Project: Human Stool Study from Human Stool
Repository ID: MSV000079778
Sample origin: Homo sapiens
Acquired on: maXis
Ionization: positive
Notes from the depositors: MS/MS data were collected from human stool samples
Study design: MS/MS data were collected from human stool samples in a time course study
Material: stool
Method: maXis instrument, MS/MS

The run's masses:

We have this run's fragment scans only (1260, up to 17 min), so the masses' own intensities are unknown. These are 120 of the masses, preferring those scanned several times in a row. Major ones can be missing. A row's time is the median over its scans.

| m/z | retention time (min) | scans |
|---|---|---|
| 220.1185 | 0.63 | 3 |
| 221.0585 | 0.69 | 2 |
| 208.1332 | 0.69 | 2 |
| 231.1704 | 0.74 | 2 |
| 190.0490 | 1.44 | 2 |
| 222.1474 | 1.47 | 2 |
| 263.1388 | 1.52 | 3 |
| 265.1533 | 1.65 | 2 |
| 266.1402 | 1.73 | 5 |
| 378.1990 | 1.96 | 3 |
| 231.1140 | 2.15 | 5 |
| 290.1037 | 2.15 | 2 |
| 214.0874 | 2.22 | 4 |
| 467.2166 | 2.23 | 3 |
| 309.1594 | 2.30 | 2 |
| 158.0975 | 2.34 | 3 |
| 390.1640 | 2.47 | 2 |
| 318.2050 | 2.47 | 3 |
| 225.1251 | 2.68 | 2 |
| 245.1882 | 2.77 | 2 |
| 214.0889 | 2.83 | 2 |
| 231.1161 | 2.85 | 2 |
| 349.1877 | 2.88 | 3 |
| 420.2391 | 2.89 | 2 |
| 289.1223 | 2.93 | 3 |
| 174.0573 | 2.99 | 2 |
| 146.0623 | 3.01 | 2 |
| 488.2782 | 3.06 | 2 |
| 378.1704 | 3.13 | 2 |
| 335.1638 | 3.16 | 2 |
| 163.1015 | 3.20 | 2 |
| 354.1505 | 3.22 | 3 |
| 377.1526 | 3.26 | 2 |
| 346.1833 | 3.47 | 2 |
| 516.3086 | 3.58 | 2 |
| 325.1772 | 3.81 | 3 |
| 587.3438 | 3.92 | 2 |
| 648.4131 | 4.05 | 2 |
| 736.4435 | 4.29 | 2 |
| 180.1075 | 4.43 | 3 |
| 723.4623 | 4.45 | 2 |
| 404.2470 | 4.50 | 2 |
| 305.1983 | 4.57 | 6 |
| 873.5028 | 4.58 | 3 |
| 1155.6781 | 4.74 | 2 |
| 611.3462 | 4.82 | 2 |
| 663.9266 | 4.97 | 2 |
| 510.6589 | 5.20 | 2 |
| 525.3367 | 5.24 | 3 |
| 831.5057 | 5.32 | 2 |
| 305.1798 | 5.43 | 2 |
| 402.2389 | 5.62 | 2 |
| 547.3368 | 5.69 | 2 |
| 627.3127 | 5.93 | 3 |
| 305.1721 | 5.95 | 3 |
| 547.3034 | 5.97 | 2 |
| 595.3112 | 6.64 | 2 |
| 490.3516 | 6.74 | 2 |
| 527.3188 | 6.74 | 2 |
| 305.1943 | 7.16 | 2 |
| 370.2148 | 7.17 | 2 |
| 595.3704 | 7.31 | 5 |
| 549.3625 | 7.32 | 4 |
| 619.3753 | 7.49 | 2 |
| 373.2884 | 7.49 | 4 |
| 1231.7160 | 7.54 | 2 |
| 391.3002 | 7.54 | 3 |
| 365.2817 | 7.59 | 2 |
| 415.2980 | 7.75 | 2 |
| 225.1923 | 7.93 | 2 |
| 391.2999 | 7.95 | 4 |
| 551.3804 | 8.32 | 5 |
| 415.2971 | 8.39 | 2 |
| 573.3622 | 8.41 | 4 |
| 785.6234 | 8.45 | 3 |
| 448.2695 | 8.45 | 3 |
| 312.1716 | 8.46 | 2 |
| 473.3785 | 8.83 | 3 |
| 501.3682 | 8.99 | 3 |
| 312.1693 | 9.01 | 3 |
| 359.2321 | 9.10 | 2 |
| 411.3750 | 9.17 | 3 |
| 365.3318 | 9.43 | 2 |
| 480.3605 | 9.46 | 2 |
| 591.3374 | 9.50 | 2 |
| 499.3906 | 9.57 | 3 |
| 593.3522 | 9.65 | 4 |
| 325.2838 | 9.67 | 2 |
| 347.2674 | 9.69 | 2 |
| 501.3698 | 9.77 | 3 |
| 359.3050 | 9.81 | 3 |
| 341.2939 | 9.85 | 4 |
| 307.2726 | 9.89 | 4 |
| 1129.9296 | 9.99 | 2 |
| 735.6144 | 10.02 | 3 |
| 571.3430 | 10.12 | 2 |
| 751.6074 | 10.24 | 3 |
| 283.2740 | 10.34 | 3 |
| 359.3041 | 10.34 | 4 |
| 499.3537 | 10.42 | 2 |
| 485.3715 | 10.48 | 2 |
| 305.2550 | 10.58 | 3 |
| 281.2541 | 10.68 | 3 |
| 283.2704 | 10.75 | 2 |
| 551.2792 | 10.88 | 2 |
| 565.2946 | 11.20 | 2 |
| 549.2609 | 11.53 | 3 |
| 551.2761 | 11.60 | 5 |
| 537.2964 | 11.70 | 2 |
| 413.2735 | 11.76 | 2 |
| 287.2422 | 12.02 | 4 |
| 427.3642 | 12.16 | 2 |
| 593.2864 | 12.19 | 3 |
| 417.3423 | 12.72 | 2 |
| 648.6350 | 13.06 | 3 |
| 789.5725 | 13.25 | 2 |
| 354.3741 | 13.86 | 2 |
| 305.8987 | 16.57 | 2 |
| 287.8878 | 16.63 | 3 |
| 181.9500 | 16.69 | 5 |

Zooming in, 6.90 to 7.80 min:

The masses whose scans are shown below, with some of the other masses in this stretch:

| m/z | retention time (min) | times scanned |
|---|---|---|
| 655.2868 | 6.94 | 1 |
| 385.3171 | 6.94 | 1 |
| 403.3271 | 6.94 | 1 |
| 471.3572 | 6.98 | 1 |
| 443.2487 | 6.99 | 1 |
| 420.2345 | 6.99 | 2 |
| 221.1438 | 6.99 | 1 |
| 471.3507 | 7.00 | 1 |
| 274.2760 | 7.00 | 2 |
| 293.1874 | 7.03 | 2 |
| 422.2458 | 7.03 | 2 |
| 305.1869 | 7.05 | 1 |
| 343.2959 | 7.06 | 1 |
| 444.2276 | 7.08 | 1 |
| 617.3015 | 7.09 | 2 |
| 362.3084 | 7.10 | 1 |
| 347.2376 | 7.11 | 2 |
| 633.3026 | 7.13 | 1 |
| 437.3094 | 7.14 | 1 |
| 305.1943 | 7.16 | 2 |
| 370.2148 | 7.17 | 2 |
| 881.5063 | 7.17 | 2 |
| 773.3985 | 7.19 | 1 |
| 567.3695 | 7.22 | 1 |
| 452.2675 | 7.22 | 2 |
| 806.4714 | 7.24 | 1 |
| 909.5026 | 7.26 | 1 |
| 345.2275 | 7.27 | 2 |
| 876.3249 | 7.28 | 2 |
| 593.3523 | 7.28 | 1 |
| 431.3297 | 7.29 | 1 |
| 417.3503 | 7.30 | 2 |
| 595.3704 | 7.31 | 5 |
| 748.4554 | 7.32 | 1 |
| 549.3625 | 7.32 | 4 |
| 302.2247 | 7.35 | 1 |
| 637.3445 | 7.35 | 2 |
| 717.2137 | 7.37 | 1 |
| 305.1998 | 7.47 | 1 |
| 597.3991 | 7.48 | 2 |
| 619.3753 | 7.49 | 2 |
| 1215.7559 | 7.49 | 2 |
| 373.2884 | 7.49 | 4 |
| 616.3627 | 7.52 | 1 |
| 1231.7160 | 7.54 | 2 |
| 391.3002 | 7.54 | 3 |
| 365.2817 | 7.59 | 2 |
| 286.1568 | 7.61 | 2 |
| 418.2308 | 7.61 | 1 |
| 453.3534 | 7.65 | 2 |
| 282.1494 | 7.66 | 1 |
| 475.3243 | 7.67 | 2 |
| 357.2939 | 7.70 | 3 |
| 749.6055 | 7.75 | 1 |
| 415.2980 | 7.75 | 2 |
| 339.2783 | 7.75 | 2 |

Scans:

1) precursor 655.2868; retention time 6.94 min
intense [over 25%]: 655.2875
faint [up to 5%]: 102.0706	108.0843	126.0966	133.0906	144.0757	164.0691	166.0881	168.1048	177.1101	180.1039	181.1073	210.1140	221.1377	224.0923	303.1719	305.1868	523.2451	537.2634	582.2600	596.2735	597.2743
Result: Mass differences fit C5H8O4 to 523.2451. Formula: undetermined. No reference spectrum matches.

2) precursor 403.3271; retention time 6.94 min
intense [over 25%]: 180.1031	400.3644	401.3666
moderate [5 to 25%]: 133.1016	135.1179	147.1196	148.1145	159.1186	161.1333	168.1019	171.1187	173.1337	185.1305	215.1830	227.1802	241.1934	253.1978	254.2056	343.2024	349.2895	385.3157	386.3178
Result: Mass differences fit H2O to 385.3157. Fragments with one fitting formula: 135.1179 C10H15+. Formula: undetermined. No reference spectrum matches.

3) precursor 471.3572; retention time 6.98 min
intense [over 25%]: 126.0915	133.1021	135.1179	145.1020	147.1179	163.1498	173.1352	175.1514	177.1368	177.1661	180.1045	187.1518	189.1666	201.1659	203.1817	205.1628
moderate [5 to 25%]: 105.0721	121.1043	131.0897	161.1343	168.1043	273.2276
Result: Fragments with one fitting formula: 163.1498 C12H19+, 135.1179 C10H15+. Formula: undetermined. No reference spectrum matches.

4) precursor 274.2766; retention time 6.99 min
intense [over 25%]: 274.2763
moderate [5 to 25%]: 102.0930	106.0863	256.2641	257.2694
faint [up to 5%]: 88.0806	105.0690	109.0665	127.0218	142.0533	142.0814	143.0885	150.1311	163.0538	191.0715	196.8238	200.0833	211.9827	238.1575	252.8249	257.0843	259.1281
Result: Best ion formula, uncertain: C16H36NO2+. A better scan would help confirm this.

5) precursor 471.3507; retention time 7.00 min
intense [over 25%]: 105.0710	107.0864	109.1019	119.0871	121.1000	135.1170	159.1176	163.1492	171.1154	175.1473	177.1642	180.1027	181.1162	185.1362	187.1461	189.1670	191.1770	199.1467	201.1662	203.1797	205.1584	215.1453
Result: Best ion formula, uncertain: C30H47O4+.
Fragment ions: 105.0710 C8H9+; 107.0864 C8H11+; 109.1019 C8H13+; 119.0871 C9H11+; 121.1000 C9H13+; 135.1170 C10H15+; 159.1176 C12H15+; 163.1492 C12H19+; 171.1154 C13H15+; 175.1473 C13H19+; 177.1642 C13H21+; 187.1461 C14H19+; 199.1467 C15H19+; 201.1662 C15H21+; 203.1797 C15H23+; 205.1584 C14H21O+; 215.1453 C15H19O+

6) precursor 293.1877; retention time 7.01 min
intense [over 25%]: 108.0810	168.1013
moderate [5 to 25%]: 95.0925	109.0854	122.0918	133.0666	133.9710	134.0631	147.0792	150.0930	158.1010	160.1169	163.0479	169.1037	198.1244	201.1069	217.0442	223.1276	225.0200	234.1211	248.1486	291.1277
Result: C16H25N2O3+; most likely C16H24N2O3 as [M+H]+. No structure assigned. A better scan would help confirm this.
Fragment ions: 108.0810 C7H10N+; 133.0666 C9H9O+; 147.0792 C10H11O+; 150.0930 C9H12NO+; 168.1013 C9H14NO2+

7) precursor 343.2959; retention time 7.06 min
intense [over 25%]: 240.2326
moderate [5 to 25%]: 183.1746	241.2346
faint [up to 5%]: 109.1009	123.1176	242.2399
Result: Composition C19H39N2O3+; not identified further. Class: Carboxylic acids and derivatives.
Fragment ions: 183.1746 C12H23O+; 240.2326 C15H30NO+

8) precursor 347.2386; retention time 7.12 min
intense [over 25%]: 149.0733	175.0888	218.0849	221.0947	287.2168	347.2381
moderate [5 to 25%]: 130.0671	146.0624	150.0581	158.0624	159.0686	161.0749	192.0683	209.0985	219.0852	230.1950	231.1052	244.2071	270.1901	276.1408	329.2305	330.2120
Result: Mass differences fit NH3 to 330.2120, H2O to 329.2305, C2H4O2 to 287.2168. Ranked ion formulas (unconfirmed): C17H35N2O3S+, score 0.26. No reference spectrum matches.

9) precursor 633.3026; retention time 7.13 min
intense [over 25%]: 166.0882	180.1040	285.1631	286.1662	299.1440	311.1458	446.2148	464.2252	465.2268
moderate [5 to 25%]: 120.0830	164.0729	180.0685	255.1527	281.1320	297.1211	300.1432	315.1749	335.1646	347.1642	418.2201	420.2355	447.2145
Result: Ranked ion formulas (unconfirmed): C32H45N2O11+, score 0.22. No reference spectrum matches.

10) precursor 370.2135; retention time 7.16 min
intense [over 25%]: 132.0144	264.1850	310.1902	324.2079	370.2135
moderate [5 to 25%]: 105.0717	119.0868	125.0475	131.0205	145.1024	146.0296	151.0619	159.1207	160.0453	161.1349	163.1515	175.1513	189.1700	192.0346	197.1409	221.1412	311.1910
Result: Mass differences fit CH2O2 to 324.2079, C2H4O2 to 310.1902. Formula: undetermined. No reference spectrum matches.

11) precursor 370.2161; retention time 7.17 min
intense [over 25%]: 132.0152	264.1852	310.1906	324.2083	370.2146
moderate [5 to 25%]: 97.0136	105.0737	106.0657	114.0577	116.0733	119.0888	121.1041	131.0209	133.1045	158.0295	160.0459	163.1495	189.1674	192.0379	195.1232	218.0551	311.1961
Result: Mass differences fit CH2O2 to 324.2083. Fragments with one fitting formula: 163.1495 C12H19+, 106.0657 C7H8N+. Formula: undetermined. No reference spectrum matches.

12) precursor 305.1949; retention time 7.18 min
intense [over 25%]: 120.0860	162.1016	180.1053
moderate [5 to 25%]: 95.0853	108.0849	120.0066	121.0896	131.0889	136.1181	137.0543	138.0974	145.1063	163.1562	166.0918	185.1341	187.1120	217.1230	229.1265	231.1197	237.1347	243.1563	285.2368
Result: Mass differences fit C5H8 to 237.1347. Fragments with one fitting formula: 163.1562 C6H19N4O+. Formula: undetermined. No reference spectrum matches.

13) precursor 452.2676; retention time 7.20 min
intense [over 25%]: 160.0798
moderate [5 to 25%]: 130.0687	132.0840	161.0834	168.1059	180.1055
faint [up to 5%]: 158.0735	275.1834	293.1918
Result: Ranked ion formulas (unconfirmed): C21H42NO7S+, score 0.16. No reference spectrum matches.

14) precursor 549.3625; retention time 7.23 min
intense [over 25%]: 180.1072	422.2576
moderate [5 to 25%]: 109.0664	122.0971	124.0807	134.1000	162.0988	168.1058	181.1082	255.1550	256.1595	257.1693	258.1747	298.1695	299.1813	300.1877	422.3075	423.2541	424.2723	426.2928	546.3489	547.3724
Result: Fragments with one fitting formula: 122.0971 C8H12N+, 109.0664 C7H9O+. Formula: undetermined. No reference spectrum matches.

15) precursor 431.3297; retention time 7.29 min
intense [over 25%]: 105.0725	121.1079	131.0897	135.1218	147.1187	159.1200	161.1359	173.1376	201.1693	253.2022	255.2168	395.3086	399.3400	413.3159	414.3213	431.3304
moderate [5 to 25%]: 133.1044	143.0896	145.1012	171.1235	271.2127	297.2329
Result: Mass differences fit 2 H2O to 395.3086. Ranked ion formulas (unconfirmed): C23H47N2O3S+, score 0.21. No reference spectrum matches.

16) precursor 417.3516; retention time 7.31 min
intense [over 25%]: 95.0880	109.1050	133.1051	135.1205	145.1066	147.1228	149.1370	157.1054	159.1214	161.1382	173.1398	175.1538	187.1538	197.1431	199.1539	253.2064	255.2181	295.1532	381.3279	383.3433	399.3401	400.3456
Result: Mass differences fit H2O to 399.3401, 2 H2O to 381.3279. Formula: undetermined. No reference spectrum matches.

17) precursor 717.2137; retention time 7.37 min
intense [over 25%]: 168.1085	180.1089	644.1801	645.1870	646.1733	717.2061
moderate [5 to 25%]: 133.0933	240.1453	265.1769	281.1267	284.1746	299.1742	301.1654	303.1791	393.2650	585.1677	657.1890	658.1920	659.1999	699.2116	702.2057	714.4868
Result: Mass differences fit C2H4O2 to 657.1890, C5H8O4 to 585.1677. Formula: undetermined. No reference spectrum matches.

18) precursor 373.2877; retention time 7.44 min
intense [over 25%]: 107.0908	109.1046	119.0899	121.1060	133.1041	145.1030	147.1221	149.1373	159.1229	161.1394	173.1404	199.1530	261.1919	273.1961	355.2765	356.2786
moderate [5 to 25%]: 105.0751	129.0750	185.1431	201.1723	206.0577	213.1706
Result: Mass differences fit H2O to 355.2765. Fragments with one fitting formula: 161.1394 C6H17N4O+. Formula: undetermined. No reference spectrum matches.

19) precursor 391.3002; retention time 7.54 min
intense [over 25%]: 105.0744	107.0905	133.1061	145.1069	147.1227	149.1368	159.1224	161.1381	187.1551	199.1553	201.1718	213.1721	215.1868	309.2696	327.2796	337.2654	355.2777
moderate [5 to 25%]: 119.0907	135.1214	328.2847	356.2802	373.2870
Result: Mass differences fit H2O to 373.2870, 2 H2O to 355.2777. Formula: undetermined. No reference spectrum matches.

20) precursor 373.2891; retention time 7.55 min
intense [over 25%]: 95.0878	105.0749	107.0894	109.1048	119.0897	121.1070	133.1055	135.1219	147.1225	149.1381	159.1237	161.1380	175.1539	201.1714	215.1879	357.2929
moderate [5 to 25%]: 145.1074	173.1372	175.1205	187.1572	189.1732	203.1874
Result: Fragments with one fitting formula: 149.1381 C5H17N4O+. Formula: undetermined. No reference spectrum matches.

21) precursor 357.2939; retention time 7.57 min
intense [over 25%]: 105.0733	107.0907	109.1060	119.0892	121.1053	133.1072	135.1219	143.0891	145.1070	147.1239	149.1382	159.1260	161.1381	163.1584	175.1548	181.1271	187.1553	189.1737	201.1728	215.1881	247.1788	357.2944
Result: Fragments with one fitting formula: 149.1382 C5H17N4O+, 147.1239 C5H15N4O+. Formula: undetermined. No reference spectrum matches.

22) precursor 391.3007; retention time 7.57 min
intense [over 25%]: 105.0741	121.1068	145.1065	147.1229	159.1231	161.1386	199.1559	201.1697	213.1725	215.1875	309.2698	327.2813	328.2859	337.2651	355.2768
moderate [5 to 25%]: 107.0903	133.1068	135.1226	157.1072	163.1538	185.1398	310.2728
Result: Mass differences fit 2 H2O to 355.2768. Fragments with one fitting formula: 163.1538 C6H19N4O+. Formula: undetermined. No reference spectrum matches.

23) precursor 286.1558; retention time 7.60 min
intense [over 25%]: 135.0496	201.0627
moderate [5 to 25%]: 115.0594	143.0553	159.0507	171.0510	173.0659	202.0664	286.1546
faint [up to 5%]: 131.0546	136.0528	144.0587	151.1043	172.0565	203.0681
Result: C16H20N3O2+; most likely C16H19N3O2 as [M+H]+. No structure assigned. Some main peaks are unassigned, so the spectrum may be mixed.

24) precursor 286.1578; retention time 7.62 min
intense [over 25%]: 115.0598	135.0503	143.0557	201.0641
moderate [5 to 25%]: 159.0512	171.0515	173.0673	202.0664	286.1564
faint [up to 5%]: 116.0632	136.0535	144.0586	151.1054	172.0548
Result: C16H20N3O2+; most likely C16H19N3O2 as [M+H]+. No structure assigned. Some main peaks are unassigned, so the spectrum may be mixed.

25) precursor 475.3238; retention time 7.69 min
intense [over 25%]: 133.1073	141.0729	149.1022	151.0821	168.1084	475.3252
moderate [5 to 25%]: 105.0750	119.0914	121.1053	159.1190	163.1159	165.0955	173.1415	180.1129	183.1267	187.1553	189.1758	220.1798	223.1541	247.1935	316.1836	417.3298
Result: Formula: undetermined. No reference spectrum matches.

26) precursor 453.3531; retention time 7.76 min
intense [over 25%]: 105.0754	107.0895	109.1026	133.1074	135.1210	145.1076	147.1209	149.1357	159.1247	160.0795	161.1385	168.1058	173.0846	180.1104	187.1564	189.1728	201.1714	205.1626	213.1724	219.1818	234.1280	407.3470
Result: Mass differences fit CH2O2 to 407.3470. Fragments with one fitting formula: 109.1026 C8H13+. Formula: undetermined. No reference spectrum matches.

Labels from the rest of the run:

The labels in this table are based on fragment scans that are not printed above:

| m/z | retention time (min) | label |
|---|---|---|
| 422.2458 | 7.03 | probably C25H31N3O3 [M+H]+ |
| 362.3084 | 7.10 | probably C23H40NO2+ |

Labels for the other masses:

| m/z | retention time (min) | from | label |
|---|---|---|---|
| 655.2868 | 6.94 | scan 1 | unlabelled |
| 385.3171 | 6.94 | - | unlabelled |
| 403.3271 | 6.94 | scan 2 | unlabelled |
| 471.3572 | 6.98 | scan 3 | unlabelled |
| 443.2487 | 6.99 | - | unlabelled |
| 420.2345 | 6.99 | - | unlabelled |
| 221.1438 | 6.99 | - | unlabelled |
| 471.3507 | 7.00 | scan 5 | tentatively C30H47O4+ |
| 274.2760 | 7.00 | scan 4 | tentatively C16H36NO2+ |
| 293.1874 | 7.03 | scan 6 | probably C16H24N2O3 [M+H]+ |
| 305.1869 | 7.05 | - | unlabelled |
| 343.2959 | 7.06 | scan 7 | C19H39N2O3+ |
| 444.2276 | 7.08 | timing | probably [M+Na]+ of the molecule that gives 422.2458 (C25H31N3O3) |
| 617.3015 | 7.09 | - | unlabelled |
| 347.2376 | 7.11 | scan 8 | unlabelled |
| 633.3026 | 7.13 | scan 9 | unlabelled |
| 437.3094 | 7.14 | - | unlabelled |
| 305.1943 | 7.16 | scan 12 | unlabelled |
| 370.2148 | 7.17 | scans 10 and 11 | unlabelled |
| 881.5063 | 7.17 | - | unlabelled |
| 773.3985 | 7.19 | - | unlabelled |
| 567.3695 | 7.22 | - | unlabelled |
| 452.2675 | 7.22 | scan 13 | unlabelled |
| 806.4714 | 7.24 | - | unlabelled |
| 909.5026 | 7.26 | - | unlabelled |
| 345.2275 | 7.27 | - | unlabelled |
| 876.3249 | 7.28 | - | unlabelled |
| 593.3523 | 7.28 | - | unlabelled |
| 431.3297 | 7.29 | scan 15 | unlabelled |
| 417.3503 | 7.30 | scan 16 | unlabelled |
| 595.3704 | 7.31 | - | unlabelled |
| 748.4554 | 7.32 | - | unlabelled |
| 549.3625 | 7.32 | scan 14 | unlabelled |
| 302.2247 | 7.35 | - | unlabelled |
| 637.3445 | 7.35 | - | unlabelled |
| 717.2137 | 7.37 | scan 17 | unlabelled |
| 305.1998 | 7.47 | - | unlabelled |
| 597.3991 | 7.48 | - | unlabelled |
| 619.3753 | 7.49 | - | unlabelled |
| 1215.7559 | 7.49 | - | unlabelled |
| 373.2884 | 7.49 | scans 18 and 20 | unlabelled |
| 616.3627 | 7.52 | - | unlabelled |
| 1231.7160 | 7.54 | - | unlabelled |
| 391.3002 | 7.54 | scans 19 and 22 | unlabelled |
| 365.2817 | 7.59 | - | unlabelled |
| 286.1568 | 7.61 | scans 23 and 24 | probably C16H19N3O2 [M+H]+ (the spectrum may be mixed) |
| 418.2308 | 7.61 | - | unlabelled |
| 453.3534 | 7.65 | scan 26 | unlabelled |
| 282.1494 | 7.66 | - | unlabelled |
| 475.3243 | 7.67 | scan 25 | unlabelled |
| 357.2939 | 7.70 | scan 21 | unlabelled |
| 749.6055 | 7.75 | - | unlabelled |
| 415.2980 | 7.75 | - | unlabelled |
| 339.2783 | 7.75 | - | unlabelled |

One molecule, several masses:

- At 7.03 min, 2 masses probably come from one molecule, C25H31N3O3: 422.2458 [M+H]+ and 444.2276 [M+Na]+.